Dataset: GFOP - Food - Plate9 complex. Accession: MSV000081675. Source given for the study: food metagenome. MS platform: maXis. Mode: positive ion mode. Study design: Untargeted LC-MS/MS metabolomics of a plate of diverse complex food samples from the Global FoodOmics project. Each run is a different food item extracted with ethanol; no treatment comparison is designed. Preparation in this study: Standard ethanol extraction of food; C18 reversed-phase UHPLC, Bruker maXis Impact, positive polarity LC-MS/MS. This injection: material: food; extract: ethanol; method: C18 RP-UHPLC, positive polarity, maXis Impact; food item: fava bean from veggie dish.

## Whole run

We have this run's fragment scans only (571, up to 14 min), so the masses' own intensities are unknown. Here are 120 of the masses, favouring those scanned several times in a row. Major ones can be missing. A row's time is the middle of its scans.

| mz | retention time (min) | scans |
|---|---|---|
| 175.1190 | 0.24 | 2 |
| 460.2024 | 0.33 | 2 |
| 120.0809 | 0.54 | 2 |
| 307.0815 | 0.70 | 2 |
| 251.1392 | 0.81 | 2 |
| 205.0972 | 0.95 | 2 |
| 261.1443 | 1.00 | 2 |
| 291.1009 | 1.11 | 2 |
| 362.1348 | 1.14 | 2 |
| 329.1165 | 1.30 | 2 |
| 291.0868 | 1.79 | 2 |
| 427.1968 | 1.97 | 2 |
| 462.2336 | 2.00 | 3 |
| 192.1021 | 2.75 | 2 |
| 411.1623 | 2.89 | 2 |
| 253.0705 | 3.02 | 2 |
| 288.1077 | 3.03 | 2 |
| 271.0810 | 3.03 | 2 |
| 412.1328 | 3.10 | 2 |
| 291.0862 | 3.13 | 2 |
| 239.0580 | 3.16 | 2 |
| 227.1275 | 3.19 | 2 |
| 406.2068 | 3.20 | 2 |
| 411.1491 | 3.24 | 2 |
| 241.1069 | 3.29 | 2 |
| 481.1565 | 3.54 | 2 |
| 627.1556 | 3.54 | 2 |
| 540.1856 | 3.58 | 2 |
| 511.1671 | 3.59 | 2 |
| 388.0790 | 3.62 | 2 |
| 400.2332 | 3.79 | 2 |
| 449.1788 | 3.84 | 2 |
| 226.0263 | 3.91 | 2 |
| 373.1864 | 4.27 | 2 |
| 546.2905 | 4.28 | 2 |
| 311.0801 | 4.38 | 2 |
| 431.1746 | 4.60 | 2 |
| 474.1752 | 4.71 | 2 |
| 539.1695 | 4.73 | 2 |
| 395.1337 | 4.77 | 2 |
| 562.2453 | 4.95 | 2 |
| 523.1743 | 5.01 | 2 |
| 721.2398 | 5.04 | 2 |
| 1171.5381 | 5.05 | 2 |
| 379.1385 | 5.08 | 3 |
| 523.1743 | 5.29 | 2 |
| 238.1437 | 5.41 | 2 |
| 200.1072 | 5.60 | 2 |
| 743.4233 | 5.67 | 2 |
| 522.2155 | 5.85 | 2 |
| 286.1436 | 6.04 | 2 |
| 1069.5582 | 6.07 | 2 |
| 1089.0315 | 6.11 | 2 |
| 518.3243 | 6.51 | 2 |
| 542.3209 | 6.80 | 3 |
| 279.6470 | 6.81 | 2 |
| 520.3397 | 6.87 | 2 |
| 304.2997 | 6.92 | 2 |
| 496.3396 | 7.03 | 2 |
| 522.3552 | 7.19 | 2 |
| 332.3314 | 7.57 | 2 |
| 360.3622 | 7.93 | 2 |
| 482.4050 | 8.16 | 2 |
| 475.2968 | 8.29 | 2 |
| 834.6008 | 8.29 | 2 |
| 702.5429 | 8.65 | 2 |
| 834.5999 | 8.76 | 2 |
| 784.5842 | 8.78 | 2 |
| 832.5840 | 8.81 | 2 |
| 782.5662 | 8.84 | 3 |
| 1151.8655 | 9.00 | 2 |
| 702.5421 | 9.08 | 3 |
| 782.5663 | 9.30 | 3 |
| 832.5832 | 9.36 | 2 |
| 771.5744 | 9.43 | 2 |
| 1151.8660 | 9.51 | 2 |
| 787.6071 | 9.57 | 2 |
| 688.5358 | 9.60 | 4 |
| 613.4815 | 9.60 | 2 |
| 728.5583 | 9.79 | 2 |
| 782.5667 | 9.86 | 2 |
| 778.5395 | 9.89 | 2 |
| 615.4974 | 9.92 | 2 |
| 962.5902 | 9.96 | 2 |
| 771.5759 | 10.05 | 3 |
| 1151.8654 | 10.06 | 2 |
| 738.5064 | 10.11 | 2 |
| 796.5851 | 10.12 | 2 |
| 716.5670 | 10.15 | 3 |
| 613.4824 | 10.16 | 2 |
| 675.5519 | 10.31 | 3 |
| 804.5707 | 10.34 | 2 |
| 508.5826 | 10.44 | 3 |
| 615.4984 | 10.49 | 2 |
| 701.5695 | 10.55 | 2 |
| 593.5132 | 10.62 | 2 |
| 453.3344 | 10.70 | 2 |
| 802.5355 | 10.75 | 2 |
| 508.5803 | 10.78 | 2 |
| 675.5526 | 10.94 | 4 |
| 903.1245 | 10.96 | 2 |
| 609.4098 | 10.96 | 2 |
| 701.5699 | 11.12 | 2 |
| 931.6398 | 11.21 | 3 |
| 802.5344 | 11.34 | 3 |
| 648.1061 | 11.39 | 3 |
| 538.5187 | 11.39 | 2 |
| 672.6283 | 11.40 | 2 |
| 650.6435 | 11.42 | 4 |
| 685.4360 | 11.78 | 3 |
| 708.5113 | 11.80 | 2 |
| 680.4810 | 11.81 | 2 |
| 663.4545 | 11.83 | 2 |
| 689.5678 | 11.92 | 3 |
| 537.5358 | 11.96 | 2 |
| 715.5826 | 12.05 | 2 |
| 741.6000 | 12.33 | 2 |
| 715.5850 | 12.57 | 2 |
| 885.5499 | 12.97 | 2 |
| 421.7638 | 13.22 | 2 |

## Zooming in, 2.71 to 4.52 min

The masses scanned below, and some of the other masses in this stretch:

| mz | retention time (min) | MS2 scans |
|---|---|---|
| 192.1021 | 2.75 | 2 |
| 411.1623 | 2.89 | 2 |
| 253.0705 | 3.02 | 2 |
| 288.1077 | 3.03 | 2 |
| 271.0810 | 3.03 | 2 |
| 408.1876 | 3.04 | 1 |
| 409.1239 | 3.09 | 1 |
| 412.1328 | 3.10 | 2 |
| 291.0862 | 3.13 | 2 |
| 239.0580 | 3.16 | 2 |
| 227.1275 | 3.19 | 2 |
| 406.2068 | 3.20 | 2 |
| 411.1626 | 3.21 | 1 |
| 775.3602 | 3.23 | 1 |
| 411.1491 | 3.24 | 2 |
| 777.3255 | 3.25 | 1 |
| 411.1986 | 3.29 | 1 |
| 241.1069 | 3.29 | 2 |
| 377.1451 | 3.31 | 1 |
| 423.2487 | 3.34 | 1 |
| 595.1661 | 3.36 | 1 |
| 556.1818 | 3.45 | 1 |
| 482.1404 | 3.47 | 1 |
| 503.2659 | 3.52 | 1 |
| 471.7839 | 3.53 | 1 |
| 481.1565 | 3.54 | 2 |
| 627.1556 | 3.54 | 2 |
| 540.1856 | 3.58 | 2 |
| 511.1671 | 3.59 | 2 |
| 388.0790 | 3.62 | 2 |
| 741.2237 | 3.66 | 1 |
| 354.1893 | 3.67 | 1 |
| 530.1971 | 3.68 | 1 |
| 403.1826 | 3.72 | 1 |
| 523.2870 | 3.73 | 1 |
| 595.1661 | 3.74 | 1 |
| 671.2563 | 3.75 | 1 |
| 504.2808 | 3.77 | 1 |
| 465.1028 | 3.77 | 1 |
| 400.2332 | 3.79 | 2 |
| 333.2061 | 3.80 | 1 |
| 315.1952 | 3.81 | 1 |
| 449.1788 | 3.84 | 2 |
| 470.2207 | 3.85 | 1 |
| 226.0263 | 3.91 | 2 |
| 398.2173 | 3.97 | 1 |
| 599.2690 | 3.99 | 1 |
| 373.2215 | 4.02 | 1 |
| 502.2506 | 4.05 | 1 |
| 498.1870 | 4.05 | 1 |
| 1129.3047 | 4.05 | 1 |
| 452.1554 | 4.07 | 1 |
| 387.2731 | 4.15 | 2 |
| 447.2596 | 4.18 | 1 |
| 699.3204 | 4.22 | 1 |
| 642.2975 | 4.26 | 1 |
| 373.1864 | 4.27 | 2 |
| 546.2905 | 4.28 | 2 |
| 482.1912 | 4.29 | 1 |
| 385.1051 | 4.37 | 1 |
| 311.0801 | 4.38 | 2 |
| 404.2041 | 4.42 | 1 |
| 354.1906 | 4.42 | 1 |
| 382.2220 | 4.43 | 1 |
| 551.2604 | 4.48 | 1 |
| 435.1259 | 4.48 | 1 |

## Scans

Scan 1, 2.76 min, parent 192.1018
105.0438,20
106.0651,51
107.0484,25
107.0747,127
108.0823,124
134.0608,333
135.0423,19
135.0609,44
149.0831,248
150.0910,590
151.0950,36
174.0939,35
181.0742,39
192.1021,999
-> Composition C11H14NO2+; not identified further. Confidence 1.00. Class: Pyridines and derivatives.
Peak formulas, by exact mass:
106.0651: C7H8N+
107.0484: C7H7O+
134.0608: C8H8NO+
149.0831: C9H11NO+•
150.0910: C9H12NO+
192.1021: precursor

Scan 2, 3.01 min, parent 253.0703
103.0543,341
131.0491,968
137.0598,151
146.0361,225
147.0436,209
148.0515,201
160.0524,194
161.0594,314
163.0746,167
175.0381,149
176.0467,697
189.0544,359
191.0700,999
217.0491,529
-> Ion C12H13O6+, likely [M+H]+ of C12H12O6; structure open. Confidence 0.97.
Peak formulas, by exact mass:
103.0543: C8H7+
131.0491: C9H7O+
137.0598: C8H9O2+
146.0361: C9H6O2+•
147.0436: C9H7O2+
148.0515: C9H8O2+•
160.0524: C10H8O2+•
161.0594: C10H9O2+
163.0746: C10H11O2+
176.0467: C10H8O3+•
189.0544: C11H9O3+
191.0700: C11H11O3+
217.0491: C12H9O4+

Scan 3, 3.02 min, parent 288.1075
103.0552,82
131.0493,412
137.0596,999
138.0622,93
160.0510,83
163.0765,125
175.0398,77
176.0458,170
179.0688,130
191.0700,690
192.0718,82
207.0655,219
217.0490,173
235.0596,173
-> Ion C12H18NO7+, likely [M+NH4]+ of C12H14O7; structure open. Confidence 0.97.
Peak formulas, by exact mass:
103.0552: C8H7+
131.0493: C9H7O+
137.0596: C8H9O2+
175.0398: C10H7O3+
191.0700: C11H11O3+
207.0655: C11H11O4+
217.0490: C12H9O4+
235.0596: C12H11O5+

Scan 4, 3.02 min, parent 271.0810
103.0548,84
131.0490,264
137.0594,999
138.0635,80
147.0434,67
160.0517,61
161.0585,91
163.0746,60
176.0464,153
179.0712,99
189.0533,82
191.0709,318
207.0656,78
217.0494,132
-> Elutes with scan 3, and the two masses fit one molecule, C12H14O7, as [M+NH4]+ there and [M+H]+ here. That would make the ion C12H15O7+.
Peak formulas, by exact mass:
103.0548: C8H7+
131.0490: C9H7O+
137.0594: C8H9O2+
147.0434: C9H7O2+
163.0746: C10H11O2+
176.0464: C10H8O3+•
179.0712: C10H11O3+
191.0709: C11H11O3+
207.0656: C11H11O4+
217.0494: C12H9O4+

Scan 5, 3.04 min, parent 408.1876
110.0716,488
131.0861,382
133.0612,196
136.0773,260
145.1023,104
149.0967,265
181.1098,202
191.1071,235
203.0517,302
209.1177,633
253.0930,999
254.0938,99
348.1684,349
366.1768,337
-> Precursor loses C2H2O to 366.1768. Small ions: 149.0967 C10H13O+, 131.0861 C10H11+.

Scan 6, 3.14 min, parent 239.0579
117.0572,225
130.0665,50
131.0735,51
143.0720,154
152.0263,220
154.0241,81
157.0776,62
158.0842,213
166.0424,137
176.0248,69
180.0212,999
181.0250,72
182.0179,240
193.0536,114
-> Ion C11H12ClN2O2+, likely [M+H]+ of C11H11ClN2O2; structure open. Confidence 0.99.
Peak formulas, by exact mass:
117.0572: C8H7N+•
152.0263: C8H7ClN+
158.0842: C10H10N2+•
166.0424: C9H9ClN+
180.0212: C9H7ClNO+
193.0536: C10H10ClN2+
Possible structures for C11H11ClN2O2 [M+H]+ (probability):
NC(Cc1c[nH]c2cc(Cl)ccc12)C(=O)O, p=21%
NC(Cc1c[nH]c2c(Cl)cccc12)C(=O)O, p=17%
2-amino-3-(4-chloro-1H-indol-3-yl)propanoic acid, NC(Cc1c[nH]c2cccc(Cl)c12)C(=O)O, p=10%
5-chloro-dl-tryptophan, NC(Cc1c[nH]c2ccc(Cl)cc12)C(=O)O, p=5%
other, p=47%

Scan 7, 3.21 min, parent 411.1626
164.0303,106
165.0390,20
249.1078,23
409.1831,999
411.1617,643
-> Ion C18H28NaO9+, likely [M+Na]+ of C18H28O9; structure open. Some main peaks are unassigned, so the spectrum may be mixed.

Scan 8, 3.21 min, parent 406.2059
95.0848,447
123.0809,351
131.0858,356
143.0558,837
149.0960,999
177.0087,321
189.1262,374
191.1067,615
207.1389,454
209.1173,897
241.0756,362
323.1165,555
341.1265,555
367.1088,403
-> Appears at about the same time as scan 7, and together they fit one molecule, C18H28O9, as [M+Na]+ there and [M+NH4]+ here. That would make the ion C18H32NO9+.

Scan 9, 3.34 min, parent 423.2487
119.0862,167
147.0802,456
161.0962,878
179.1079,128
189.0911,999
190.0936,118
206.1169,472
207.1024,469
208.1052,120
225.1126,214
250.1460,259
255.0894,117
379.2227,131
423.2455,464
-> Best ion formula, uncertain: C22H35N2O6+. Confidence 0.52.
Peak formulas, by exact mass:
119.0862: C9H11+
147.0802: C10H11O+
161.0962: C11H13O+
189.0911: C12H13O2+
206.1169: C12H16NO2+
207.1024: C12H15O3+
225.1126: C12H17O4+
379.2227: C20H31N2O5+
423.2455: precursor

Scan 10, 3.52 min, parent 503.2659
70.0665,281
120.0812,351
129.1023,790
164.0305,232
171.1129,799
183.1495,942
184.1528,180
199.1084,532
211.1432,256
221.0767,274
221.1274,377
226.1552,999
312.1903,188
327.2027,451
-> Small ions: 171.1129 C8H15N2O2+, 129.1023 C6H13N2O+, 120.0812 C8H10N+.

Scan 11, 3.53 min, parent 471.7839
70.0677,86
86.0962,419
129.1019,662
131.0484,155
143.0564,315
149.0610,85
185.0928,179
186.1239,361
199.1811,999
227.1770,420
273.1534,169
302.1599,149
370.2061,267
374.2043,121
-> Small ions: 86.0962 C5H12N+.

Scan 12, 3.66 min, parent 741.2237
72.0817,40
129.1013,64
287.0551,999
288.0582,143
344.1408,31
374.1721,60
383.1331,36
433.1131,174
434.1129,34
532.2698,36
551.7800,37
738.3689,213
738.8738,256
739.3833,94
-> [M+H]+ of C33H40O19; a weak lead is Kaempferol-3-Glucoside-2''-Rhamnoside-7-Rhamnoside, CC1OC(Oc2cc(O)c3c(=O)c(OC4OC(CO)C(O)C(O)C4OC4OC(C)C(O)C(O)C4O)c(-c4ccc(O)cc4)oc3c2)C(O)C(O)C1O or something close to it. Confidence 0.68. Class: Flavonoids.
Peak formulas, by exact mass:
287.0551: C15H11O6+
433.1131: C21H21O10+

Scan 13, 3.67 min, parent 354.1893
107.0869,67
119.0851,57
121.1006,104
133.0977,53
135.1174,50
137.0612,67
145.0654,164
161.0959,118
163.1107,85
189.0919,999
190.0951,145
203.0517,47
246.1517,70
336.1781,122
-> Precursor loses H2O to 336.1781. Small ions: 135.1174 C10H15+, 133.0977 C5H13N2O2+, 121.1006 C9H13+, 119.0851 C9H11+. Candidate ion formulas, none certain: C14H24N7O4+, score 0.20.

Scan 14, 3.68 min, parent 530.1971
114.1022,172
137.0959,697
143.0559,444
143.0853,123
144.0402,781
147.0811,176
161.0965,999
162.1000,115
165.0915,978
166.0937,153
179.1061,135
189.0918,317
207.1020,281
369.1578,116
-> Small ions: 165.0915 C10H13O2+, 143.0853 C11H11+, 114.1022 C5H12N3+.

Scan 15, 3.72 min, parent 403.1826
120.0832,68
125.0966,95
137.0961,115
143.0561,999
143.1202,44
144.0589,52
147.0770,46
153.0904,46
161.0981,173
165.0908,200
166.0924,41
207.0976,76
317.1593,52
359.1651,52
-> Small ions: 137.0961 C9H13O+, 125.0966 C8H13O+.

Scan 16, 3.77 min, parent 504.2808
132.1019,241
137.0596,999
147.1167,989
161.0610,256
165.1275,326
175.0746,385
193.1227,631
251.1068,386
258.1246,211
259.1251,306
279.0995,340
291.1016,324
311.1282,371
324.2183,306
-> Best ion formula, uncertain: C24H42NO10+. Confidence 0.56.
Peak formulas, by exact mass:
137.0596: C8H9O2+
147.1167: C11H15+
165.1275: C11H17O+
175.0746: C11H11O2+
193.1227: C12H17O2+
251.1068: C17H15O2+
258.1246: C16H18O3+•
324.2183: C18H30NO4+

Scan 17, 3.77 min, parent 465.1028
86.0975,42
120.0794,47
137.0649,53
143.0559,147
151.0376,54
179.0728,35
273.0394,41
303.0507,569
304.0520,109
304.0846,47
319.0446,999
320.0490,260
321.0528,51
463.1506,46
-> Composition C21H21O12+; not identified further. A better scan would help confirm this. Confidence 0.98.
Peak formulas, by exact mass:
273.0394: C14H9O6+
303.0507: C15H11O7+
319.0446: C15H11O8+

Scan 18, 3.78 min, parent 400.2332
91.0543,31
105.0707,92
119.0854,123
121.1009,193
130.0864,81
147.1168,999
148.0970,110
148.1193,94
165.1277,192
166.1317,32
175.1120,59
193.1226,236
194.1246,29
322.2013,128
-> Ion C20H34NO7+, likely [M+H]+ of C20H33NO7; structure open. Confidence 0.74.
Peak formulas, by exact mass:
105.0707: C8H9+
119.0854: C9H11+
121.1009: C9H13+
130.0864: C6H12NO2+
147.1168: C11H15+
148.0970: C6H14NO3+
165.1277: C11H17O+
175.1120: C12H15O+
193.1226: C12H17O2+
322.2013: C18H28NO4+

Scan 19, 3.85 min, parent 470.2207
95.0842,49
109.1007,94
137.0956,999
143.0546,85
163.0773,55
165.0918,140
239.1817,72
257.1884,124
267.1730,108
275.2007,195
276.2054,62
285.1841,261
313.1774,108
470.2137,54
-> Best ion formula, uncertain: C23H36NO7S+. Confidence 0.66.
Peak formulas, by exact mass:
109.1007: C8H13+
137.0956: C9H13O+
165.0918: C10H13O2+
275.2007: C18H27O2+
285.1841: C19H25O2+

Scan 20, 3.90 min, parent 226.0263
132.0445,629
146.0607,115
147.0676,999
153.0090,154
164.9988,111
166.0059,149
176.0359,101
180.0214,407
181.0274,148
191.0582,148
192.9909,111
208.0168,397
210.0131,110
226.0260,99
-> Ion C10H9ClNO3+, likely [M+H]+ of C10H8ClNO3; structure open. Confidence 0.98. Class: Indoles and derivatives.
Peak formulas, by exact mass:
132.0445: C8H6NO+
146.0607: C9H8NO+
147.0676: C9H9NO+•
166.0059: C8H5ClNO+
180.0214: C9H7ClNO+
191.0582: C10H9NO3+•
208.0168: C10H7ClNO2+
226.0260: precursor
Possible structures for C10H8ClNO3 [M+H]+ (probability):
6-chloro-5-methoxy-1H-indole-2-carboxylic acid, COc1cc2cc(C(=O)O)[nH]c2cc1Cl, p=36%
other, p=64%

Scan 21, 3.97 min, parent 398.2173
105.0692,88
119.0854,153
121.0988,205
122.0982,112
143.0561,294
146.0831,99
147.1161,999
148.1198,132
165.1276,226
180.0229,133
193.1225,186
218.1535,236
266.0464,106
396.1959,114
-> Composition C20H32NO7+; not identified further. Confidence 0.94.
Peak formulas, by exact mass:
105.0692: C8H9+
119.0854: C9H11+
147.1161: C11H15+
165.1276: C11H17O+
193.1225: C12H17O2+
218.1535: C14H20NO+

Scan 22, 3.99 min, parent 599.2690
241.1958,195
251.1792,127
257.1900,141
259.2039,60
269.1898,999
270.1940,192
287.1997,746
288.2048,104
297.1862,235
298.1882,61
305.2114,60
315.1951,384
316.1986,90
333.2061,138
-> Ion C29H43O13+, likely [M+H]+ of C29H42O13; structure open. Confidence 0.77. Class: Prenol lipids.
Peak formulas, by exact mass:
241.1958: C18H25+
251.1792: C19H23+
257.1900: C18H25O+
269.1898: C19H25O+
287.1997: C19H27O2+
297.1862: C20H25O2+
305.2114: C19H29O3+
315.1951: C20H27O3+
333.2061: C20H29O4+

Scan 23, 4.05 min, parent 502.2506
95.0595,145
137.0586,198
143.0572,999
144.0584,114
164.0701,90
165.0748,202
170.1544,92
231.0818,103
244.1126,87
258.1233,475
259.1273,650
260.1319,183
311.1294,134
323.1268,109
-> Small ions: 170.1544 C10H20NO+.

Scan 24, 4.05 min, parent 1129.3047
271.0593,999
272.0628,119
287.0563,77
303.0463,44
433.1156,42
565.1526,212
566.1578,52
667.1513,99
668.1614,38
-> Composition C52H57O28+; not identified further. Confidence 0.99.
Peak formulas, by exact mass:
271.0593: C15H11O5+
287.0563: C15H11O6+
667.1513: C29H31O18+
Possible structures for C26H28O14 [2M+H]+ (probability):
Apiin, O=c1cc(-c2ccc(O)cc2)oc2cc(OC3OC(CO)C(O)C(O)C3OC3OCC(O)(CO)C3O)cc(O)c12, p=17%
other, p=83%

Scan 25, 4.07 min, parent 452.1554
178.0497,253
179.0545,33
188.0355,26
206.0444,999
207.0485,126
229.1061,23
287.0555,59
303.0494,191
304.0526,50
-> Ion C21H26NO10+, likely [M+H]+ of C21H25NO10; structure open. Confidence 0.92. Class: Organooxygen compounds.
Peak formulas, by exact mass:
178.0497: C9H8NO3+
206.0444: C10H8NO4+
287.0555: C15H11O6+
303.0494: C15H11O7+

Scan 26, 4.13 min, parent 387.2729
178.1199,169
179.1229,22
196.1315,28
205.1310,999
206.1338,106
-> Composition C20H36N4NaO2+; not identified further. Confidence 0.98.
Peak formulas, by exact mass:
178.1199: C9H17NNaO+
205.1310: C10H18N2NaO+

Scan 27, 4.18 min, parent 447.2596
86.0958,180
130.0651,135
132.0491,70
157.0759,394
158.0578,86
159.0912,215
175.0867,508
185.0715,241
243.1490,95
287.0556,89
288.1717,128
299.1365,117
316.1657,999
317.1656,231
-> Ion C23H35N4O5+, likely [M+H]+ of C23H34N4O5; structure open. Confidence 0.94.
Peak formulas, by exact mass:
86.0958: C5H12N+
130.0651: C9H8N+
157.0759: C10H9N2+
159.0912: C10H11N2+
175.0867: C10H11N2O+
185.0715: C11H9N2O+
243.1490: C15H19N2O+
288.1717: C16H22N3O2+
299.1365: C12H19N4O5+
316.1657: C17H22N3O3+
317.1656: C21H21N2O+

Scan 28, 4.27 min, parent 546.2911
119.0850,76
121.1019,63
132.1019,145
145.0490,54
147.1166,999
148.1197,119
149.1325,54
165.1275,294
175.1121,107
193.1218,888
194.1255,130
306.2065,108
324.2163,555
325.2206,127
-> Ion C26H44NO11+, likely [M+H]+ of C26H43NO11; structure open. Confidence 0.82.
Peak formulas, by exact mass:
119.0850: C9H11+
121.1019: C9H13+
132.1019: C6H14NO2+
145.0490: C6H9O4+
147.1166: C11H15+
149.1325: C11H17+
165.1275: C11H17O+
175.1121: C12H15O+
193.1218: C12H17O2+
306.2065: C18H28NO3+
324.2163: C18H30NO4+

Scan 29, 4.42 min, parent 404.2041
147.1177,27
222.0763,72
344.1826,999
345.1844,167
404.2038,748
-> Best ion formula, uncertain: C20H31NNaO6+. Confidence 0.75.
Peak formulas, by exact mass:
222.0763: C11H12NO4+
344.1826: C18H27NNaO4+
404.2038: precursor

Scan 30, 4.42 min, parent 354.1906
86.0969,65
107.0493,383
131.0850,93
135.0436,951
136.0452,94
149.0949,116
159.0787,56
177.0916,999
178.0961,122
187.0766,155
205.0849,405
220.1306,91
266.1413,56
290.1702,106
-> Composition C18H28NO6+; not identified further. Confidence 0.98.
Peak formulas, by exact mass:
86.0969: C5H12N+
107.0493: C7H7O+
131.0850: C10H11+
135.0436: C8H7O2+
177.0916: C11H13O2+

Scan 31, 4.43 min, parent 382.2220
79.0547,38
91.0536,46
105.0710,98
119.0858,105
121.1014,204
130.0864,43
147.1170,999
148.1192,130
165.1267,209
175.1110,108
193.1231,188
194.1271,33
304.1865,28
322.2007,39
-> Composition C20H32NO6+; not identified further. Confidence 0.99.
Peak formulas, by exact mass:
91.0536: C7H7+
105.0710: C8H9+
119.0858: C9H11+
121.1014: C9H13+
130.0864: C6H12NO2+
147.1170: C11H15+
165.1267: C11H17O+
175.1110: C12H15O+
193.1231: C12H17O2+

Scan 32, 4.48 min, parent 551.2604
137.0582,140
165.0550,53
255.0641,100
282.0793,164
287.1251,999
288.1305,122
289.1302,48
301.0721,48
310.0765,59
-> Composition C30H40NaO8+; not identified further. Confidence 0.93.
Peak formulas, by exact mass:
137.0582: C6H10NaO2+
165.0550: C9H9O3+
255.0641: C13H12NaO4+
287.1251: C15H20NaO4+
301.0721: C16H13O6+

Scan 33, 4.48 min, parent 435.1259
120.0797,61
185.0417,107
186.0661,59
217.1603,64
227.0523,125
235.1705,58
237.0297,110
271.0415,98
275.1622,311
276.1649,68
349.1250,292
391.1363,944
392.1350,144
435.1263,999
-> Ion C19H24NaO10+, likely [M+Na]+ of C19H24O10; structure open. Confidence 0.95.
Peak formulas, by exact mass:
185.0417: C6H10NaO5+
227.0523: C8H12NaO6+
271.0415: C9H12NaO8+
349.1250: C16H22NaO7+
391.1363: C18H24NaO8+
435.1263: precursor
Possible structures for C19H24O10 [M+Na]+ (probability):
C=CCc1ccc(OC2OC(COC(=O)CC(=O)O)C(O)C(O)C2O)c(OC)c1, p=34%
other, p=66%

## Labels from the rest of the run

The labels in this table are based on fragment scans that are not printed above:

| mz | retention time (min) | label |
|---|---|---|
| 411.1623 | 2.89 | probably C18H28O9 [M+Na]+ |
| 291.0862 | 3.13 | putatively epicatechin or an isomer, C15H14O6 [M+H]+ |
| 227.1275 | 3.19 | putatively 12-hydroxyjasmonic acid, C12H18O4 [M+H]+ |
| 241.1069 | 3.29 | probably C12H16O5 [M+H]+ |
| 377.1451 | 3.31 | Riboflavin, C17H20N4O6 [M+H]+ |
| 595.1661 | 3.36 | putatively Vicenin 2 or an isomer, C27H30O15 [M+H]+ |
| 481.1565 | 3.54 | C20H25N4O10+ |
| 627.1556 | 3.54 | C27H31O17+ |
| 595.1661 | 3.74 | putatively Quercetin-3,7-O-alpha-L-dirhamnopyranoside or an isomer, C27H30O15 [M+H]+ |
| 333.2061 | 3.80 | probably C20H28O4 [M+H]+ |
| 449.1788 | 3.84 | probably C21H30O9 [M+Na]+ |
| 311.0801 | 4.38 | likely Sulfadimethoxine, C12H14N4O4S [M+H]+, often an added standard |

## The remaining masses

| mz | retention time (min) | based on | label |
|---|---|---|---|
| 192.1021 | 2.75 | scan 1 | C11H14NO2+ |
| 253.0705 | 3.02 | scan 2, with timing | probably [M+H-H2O]+ of the molecule that gives 271.0810 (C12H14O7) |
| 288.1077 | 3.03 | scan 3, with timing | probably [M+NH4]+ of the molecule that gives 271.0810 (C12H14O7) |
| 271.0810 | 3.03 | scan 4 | probably C12H14O7 [M+H]+ |
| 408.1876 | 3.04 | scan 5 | unassigned |
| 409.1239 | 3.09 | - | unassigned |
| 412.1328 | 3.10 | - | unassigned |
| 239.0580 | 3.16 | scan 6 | probably C11H11ClN2O2 [M+H]+ |
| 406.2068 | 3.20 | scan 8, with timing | probably [M+NH4]+ of the molecule that gives 411.1626 (C18H28O9) |
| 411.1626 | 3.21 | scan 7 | probably C18H28O9 [M+Na]+ (the spectrum may be mixed) |
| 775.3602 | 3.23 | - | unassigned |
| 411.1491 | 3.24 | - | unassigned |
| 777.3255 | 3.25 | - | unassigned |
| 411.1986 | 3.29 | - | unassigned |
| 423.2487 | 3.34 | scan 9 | tentatively C22H35N2O6+ |
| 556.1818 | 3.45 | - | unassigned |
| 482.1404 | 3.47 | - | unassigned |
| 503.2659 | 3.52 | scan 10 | unassigned |
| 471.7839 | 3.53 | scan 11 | unassigned |
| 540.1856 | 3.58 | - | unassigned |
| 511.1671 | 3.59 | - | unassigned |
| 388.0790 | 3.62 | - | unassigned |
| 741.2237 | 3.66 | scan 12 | tentatively Kaempferol-3-Glucoside-2''-Rhamnoside-7-Rhamnoside or an isomer, C33H40O19 [M+H]+ |
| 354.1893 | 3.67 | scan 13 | unassigned |
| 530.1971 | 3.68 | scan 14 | unassigned |
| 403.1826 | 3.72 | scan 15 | unassigned |
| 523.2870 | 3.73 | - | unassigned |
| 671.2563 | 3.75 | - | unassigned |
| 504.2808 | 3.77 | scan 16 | tentatively C24H42NO10+ |
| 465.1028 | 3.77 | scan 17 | probably C21H21O12+ |
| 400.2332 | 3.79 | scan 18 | probably C20H33NO7 [M+H]+ |
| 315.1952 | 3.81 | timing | probably [M+H-H2O]+ of the molecule that gives 333.2061 (C20H28O4) |
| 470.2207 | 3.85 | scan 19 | tentatively C23H36NO7S+ |
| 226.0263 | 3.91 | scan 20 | probably C10H8ClNO3 [M+H]+ |
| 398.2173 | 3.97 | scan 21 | C20H32NO7+ |
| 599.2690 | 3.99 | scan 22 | probably C29H42O13 [M+H]+ |
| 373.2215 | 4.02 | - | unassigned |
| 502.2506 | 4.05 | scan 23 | unassigned |
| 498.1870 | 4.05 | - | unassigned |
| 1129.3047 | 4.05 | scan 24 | C52H57O28+ |
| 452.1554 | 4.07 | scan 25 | probably C21H25NO10 [M+H]+ |
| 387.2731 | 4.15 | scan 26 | C20H36N4NaO2+ |
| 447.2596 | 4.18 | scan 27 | probably C23H34N4O5 [M+H]+ |
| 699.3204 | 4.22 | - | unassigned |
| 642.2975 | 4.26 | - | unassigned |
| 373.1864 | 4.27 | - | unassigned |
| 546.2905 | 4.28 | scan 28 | probably C26H43NO11 [M+H]+ |
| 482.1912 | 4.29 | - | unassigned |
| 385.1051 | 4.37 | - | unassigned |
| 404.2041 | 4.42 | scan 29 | tentatively C20H31NNaO6+ |
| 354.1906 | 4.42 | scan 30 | C18H28NO6+ |
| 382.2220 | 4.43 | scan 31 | C20H32NO6+ |
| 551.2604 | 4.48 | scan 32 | C30H40NaO8+ |
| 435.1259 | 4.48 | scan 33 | probably C19H24O10 [M+Na]+ |

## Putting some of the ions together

- At 3.03 min, 3 masses probably come from one molecule, C12H14O7: 271.0810 [M+H]+, 288.1077 [M+NH4]+ and 253.0705 [M+H-H2O]+.
- At 3.21 min, 2 masses probably come from one molecule, C18H28O9: 411.1626 [M+Na]+ and 406.2068 [M+NH4]+.
- At 3.80 min, 2 masses probably come from one molecule, C20H28O4: 333.2061 [M+H]+ and 315.1952 [M+H-H2O]+.